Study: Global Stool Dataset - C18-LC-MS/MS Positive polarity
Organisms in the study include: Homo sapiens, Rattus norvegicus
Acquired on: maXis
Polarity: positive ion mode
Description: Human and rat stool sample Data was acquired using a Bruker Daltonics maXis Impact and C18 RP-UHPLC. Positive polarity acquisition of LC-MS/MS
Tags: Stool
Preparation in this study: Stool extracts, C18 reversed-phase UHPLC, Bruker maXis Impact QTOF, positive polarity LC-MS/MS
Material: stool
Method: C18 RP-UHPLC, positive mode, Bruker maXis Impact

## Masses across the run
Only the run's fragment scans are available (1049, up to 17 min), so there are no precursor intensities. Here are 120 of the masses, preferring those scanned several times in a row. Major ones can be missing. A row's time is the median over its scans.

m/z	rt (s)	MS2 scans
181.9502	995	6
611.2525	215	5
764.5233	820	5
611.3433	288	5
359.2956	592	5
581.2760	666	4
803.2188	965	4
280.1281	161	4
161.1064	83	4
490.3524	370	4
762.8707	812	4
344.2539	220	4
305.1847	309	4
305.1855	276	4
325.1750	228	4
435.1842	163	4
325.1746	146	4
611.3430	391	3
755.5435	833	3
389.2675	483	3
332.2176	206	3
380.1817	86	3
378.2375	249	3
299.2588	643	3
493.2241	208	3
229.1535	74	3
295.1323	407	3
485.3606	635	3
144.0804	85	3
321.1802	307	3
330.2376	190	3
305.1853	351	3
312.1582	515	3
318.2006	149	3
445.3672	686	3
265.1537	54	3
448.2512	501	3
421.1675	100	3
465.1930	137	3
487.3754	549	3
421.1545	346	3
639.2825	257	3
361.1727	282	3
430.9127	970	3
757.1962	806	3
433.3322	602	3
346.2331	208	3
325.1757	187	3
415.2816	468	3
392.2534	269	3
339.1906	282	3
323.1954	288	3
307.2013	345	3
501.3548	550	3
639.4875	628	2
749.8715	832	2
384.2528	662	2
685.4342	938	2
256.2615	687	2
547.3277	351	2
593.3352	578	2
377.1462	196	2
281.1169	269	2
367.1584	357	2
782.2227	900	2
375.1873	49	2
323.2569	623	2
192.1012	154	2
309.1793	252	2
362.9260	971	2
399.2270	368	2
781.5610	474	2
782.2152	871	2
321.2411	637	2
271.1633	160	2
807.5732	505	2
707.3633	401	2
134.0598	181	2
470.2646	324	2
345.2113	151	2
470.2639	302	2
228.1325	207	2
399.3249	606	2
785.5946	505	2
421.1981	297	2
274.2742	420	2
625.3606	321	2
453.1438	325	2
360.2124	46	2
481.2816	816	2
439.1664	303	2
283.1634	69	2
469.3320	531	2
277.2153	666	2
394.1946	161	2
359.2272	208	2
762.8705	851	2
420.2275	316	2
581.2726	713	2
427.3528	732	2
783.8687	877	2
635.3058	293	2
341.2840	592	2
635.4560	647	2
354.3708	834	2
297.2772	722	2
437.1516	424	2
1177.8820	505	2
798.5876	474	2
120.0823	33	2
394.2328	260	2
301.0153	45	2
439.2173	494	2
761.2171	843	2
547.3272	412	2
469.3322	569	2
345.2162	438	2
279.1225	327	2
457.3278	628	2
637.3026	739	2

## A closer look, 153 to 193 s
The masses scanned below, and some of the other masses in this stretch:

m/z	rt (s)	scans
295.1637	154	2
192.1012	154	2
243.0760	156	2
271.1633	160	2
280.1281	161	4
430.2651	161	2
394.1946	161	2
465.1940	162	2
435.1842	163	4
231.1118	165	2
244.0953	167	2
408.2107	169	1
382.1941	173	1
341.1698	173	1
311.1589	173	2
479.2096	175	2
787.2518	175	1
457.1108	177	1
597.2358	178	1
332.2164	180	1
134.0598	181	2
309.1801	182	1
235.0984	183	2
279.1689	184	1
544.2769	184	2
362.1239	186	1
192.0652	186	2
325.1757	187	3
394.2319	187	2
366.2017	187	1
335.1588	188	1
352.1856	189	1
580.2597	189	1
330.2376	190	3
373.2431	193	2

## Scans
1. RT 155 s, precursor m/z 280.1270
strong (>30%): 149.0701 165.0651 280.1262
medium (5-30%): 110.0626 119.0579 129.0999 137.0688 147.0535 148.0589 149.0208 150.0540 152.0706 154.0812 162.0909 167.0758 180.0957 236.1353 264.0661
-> Tentative composition C13H18N3O4+. A better scan would help confirm this.

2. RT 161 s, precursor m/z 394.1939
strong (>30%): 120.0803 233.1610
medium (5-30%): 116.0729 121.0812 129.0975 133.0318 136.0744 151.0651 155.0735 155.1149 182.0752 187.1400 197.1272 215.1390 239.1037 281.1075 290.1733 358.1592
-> C19H28N3O6+; most likely C19H27N3O6 as [M+H]+. No structure assigned. A better scan would help confirm this.
Structure candidates for C19H27N3O6 [M+H]+, most likely first:
  0.05 Leu-Phe-Asp, CC(C)CC(N)C(=O)NC(Cc1ccccc1)C(=O)NC(CC(=O)O)C(=O)O
  0.03 Phe-Leu-Asp, CC(C)CC(NC(=O)C(N)Cc1ccccc1)C(=O)NC(CC(=O)O)C(=O)O
  0.03 Phe-Glu-Val, CC(C)C(NC(=O)C(CCC(=O)O)NC(=O)C(N)Cc1ccccc1)C(=O)O
  0.89 other

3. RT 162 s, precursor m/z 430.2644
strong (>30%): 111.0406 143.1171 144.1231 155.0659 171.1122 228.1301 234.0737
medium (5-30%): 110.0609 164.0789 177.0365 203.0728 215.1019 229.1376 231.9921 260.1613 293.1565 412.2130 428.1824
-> By mass alone: 110.0609 C6H8NO+.

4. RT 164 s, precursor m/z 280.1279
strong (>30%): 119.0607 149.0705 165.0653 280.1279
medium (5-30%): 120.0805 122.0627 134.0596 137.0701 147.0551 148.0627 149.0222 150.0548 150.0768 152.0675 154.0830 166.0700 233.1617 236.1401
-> Composition C13H18N3O4+; not identified further.
Structure candidates for C13H17N3O4 [M+H]+, most likely first:
  0.12 Cc1ncc(CO)c(C=NN2CCCC2C(=O)O)c1O (in silico)
  0.88 other

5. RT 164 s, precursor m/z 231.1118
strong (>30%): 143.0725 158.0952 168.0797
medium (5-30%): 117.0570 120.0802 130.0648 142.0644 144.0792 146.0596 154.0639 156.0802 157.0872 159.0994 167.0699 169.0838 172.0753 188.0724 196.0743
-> Tentative: Tetrahydroharman-3-carboxylic acid (C13H14N2O2, [M+H]+), CC1NC(C(=O)O)Cc2c1[nH]c1ccccc21, or a close isomer.

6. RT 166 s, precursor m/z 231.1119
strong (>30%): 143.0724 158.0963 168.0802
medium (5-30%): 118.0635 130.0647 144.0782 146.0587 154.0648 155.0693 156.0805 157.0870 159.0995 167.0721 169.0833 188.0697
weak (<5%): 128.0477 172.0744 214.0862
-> C13H14N2O2, seen as [M+H]+. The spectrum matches Tetrahydroharman-3-carboxylic acid, c12ccccc1[nH]c1c2CC(C(=O)O)NC1C (MSI level 2). Class: Alkaloids and derivatives / Harmala alkaloids.

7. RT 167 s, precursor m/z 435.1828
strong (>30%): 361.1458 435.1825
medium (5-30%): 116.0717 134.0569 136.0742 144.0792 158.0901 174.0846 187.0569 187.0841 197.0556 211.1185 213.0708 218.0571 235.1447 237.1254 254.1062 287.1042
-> No confident match or formula.

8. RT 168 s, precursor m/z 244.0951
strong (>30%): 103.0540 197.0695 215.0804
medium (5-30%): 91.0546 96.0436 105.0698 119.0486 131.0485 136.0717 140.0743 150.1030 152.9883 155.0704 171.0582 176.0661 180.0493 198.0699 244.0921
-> By mass alone: 105.0698 C8H9+, 103.0540 C8H7+, 91.0546 C7H7+.

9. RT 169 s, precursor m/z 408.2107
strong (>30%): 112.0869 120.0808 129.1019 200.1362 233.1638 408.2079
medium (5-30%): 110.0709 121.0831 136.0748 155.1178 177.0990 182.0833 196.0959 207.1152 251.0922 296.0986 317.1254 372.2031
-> By mass alone: 120.0808 C8H10N+.

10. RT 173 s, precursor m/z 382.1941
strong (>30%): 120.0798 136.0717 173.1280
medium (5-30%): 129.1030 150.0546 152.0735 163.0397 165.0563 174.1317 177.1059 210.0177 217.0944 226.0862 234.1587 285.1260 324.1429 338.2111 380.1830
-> C16H29N3NaO6+; most likely C16H29N3O6 as [M+Na]+. No structure assigned. Another ion of the same compound would help confirm this.

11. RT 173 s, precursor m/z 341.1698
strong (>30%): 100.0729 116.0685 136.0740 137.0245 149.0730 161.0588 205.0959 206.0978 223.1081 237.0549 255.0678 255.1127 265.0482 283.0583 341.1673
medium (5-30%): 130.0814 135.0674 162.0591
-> Composition C16H25N2O6+; not identified further. A better scan would help confirm this.

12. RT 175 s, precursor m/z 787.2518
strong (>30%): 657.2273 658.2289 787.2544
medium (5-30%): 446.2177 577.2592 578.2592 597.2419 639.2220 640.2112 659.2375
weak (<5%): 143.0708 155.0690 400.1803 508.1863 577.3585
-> Tentative composition C31H44N6O16P+.

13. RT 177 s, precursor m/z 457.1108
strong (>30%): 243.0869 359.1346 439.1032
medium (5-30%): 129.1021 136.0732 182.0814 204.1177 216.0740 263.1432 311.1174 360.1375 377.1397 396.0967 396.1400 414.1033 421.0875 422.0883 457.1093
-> Likely flavin mononucleotide, Cc1cc2nc3c(O)nc(=O)nc-3n(CC(O)C(O)C(O)COP(=O)(O)O)c2cc1C (C17H21N4O9P, [M+H]+). Class: Pteridines and derivatives.
Structure candidates for C17H21N4O9P [M+H]+, most likely first:
  0.76 flavin mononucleotide, Cc1cc2nc3c(O)nc(=O)nc-3n(CC(O)C(O)C(O)COP(=O)(O)O)c2cc1C
  0.09 Cc1cc2nc3c(=O)[nH]c(=O)nc-3n(CC(O)C(OP(=O)(O)O)C(O)CO)c2cc1C
  0.05 Cc1cc2nc3c(=O)[nH]c(=O)nc-3n(CC(O)C(O)C(CO)OP(=O)(O)O)c2cc1C
  0.05 Cc1ccc2c(nc3c(=O)[nH]c(=O)nc-3n2CC(O)C(O)C(O)COP(=O)(O)O)c1C
  0.05 other

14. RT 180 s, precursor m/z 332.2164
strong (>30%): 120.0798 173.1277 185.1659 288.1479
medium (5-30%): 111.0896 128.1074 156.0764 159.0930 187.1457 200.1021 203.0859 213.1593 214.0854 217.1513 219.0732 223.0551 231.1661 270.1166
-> Tentative composition C15H30N3O5+. This spectrum alone may not be enough to confirm it.

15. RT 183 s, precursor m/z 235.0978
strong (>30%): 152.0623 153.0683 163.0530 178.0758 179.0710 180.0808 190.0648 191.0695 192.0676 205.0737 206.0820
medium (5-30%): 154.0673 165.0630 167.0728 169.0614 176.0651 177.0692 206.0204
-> Tentative composition C14H11N4+. This spectrum alone may not be enough to confirm it. Some main peaks are unassigned, so the spectrum may be mixed.

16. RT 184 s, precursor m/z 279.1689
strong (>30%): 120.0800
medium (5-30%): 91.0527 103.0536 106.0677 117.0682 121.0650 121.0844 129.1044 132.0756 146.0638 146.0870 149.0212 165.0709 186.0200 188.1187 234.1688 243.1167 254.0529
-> C15H23N2O3+; most likely C15H22N2O3 as [M+H]+. No structure assigned. Class: Carboxylic acids and derivatives.

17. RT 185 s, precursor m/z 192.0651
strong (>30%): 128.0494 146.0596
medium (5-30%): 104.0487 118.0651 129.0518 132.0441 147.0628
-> [M+H]+ of (2-oxo-2,3-dihydro-1H-indol-3-yl)acetic acid (C10H9NO3); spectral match. O=C(O)CC1C(O)=Nc2ccccc21. (Organoheterocyclic compounds / Indoles and derivatives)

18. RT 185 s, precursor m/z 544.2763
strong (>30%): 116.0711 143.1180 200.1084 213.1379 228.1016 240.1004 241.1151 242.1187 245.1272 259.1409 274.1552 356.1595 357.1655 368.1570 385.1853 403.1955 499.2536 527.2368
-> Neutral losses: CH3NO to 499.2536. By mass alone: 116.0711 C5H10NO2+.

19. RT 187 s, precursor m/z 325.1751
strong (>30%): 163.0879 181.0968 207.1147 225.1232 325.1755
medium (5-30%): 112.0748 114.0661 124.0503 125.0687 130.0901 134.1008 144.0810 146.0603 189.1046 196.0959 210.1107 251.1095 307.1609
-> Tentative composition C16H25N2O5+. A better scan would help confirm this.

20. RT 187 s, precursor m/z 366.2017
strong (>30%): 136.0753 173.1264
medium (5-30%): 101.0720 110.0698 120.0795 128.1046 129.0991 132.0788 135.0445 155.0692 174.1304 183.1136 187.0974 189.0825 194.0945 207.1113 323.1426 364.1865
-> Tentative composition C18H28N3O5+.

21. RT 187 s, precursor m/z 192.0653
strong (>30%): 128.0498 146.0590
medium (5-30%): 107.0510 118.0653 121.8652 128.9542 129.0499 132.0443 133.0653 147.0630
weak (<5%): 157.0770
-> Likely (2-oxo-2,3-dihydro-1H-indol-3-yl)acetic acid, O=C(O)CC1C(O)=Nc2ccccc21 (C10H9NO3, [M+H]+).
Structure candidates for C10H9NO3 [M+H]+, most likely first:
  0.85 (2-oxo-2,3-dihydro-1H-indol-3-yl)acetic acid, O=C(O)CC1C(O)=Nc2ccccc21
  0.15 other

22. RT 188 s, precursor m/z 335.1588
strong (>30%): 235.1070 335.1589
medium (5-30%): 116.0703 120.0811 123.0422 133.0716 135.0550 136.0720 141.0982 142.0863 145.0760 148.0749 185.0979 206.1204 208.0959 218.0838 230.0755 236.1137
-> Tentative composition C17H23N2O5+. A better scan would help confirm this.

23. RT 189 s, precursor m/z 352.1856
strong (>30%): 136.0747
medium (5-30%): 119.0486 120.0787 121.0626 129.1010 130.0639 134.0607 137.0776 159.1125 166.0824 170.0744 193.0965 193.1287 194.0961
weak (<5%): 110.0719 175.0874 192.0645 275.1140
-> Tentative composition C17H26N3O5+.
Structure candidates for C17H25N3O5 [M+H]+, most likely first:
  0.14 Tyr-Ala-Val, CC(NC(=O)C(N)Cc1ccc(O)cc1)C(=O)NC(C(=O)O)C(C)C
  0.07 Gly-Tyr-Ile, CCC(C)C(NC(=O)C(Cc1ccc(O)cc1)NC(=O)CN)C(=O)O
  0.07 Gly-Tyr-Leu, CC(C)CC(NC(=O)C(Cc1ccc(O)cc1)NC(=O)CN)C(=O)O
  0.06 Ala-Tyr-Val, CC(N)C(=O)NC(Cc1ccc(O)cc1)C(=O)NC(C(=O)O)C(C)C
  0.04 Tyr-Gly-Leu, CC(C)CC(NC(=O)CNC(=O)C(N)Cc1ccc(O)cc1)C(=O)O
  0.62 other

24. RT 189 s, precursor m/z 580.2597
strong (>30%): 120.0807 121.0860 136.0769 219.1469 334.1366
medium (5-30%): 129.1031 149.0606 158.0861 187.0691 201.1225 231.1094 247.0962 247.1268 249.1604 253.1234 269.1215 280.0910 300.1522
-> By mass alone: 129.1031 C6H13N2O+, 120.0807 C8H10N+.

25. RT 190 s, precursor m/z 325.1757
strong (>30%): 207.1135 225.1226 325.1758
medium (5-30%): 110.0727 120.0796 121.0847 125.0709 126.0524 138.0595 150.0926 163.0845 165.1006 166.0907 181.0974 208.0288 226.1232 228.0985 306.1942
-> Tentative composition C16H25N2O5+.

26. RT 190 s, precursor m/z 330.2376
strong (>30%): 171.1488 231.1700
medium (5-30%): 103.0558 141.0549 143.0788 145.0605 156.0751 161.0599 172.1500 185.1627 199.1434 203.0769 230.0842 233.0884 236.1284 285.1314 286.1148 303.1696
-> C16H32N3O4+; most likely C16H31N3O4 as [M+H]+. No structure assigned.
Structure candidates for C16H31N3O4 [M+H]+, most likely first:
  0.39 Val-Val-Ile, CCC(C)C(NC(=O)C(NC(=O)C(N)C(C)C)C(C)C)C(=O)O
  0.04 COC(=O)C(NC(=O)C(NC(=O)C(N)C(C)C)C(C)C)C(C)C
  0.03 Val-Val-Leu, CC(C)CC(NC(=O)C(NC(=O)C(N)C(C)C)C(C)C)C(=O)O
  0.54 other

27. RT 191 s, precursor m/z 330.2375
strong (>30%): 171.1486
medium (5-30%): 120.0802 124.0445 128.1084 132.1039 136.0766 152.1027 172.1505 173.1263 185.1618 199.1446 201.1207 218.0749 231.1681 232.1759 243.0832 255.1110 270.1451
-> C16H32N3O4+; most likely C16H31N3O4 as [M+H]+. No structure assigned.
Structure candidates for C16H31N3O4 [M+H]+, most likely first:
  0.39 Val-Val-Ile, CCC(C)C(NC(=O)C(NC(=O)C(N)C(C)C)C(C)C)C(=O)O
  0.05 COC(=O)C(NC(=O)C(NC(=O)C(N)C(C)C)C(C)C)C(C)C
  0.04 Val-Val-Leu, CC(C)CC(NC(=O)C(NC(=O)C(N)C(C)C)C(C)C)C(=O)O
  0.52 other

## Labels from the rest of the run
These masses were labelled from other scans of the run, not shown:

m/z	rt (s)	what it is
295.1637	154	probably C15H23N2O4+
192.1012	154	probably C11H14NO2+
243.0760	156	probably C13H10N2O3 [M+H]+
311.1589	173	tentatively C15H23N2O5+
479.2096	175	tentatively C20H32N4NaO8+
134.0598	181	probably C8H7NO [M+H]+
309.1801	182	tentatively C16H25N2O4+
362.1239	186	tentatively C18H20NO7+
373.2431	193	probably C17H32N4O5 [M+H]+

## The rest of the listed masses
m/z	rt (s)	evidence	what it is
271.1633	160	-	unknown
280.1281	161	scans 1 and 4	tentatively C13H18N3O4+
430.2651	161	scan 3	unknown
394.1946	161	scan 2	probably C19H27N3O6 [M+H]+
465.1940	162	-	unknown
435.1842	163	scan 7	unknown
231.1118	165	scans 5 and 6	putatively Tetrahydroharman-3-carboxylic acid, C13H14N2O2 [M+H]+
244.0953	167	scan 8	unknown
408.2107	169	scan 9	unknown
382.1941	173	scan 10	probably C16H29N3O6 [M+Na]+
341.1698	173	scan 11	probably C16H25N2O6+
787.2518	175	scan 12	tentatively C31H44N6O16P+
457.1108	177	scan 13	likely flavin mononucleotide, C17H21N4O9P [M+H]+
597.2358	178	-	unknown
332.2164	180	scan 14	tentatively C15H30N3O5+
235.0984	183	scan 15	tentatively C14H11N4+ (the spectrum may be mixed)
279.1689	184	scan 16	probably C15H22N2O3 [M+H]+
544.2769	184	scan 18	unknown
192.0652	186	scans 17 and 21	putatively (2-oxo-2,3-dihydro-1H-indol-3-yl)acetic acid, C10H9NO3 [M+H]+
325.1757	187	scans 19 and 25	tentatively C16H25N2O5+
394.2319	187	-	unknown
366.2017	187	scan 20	tentatively C18H28N3O5+
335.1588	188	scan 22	tentatively C17H23N2O5+
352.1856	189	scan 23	tentatively C17H26N3O5+
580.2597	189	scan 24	unknown
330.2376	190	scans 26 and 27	probably C16H31N3O4 [M+H]+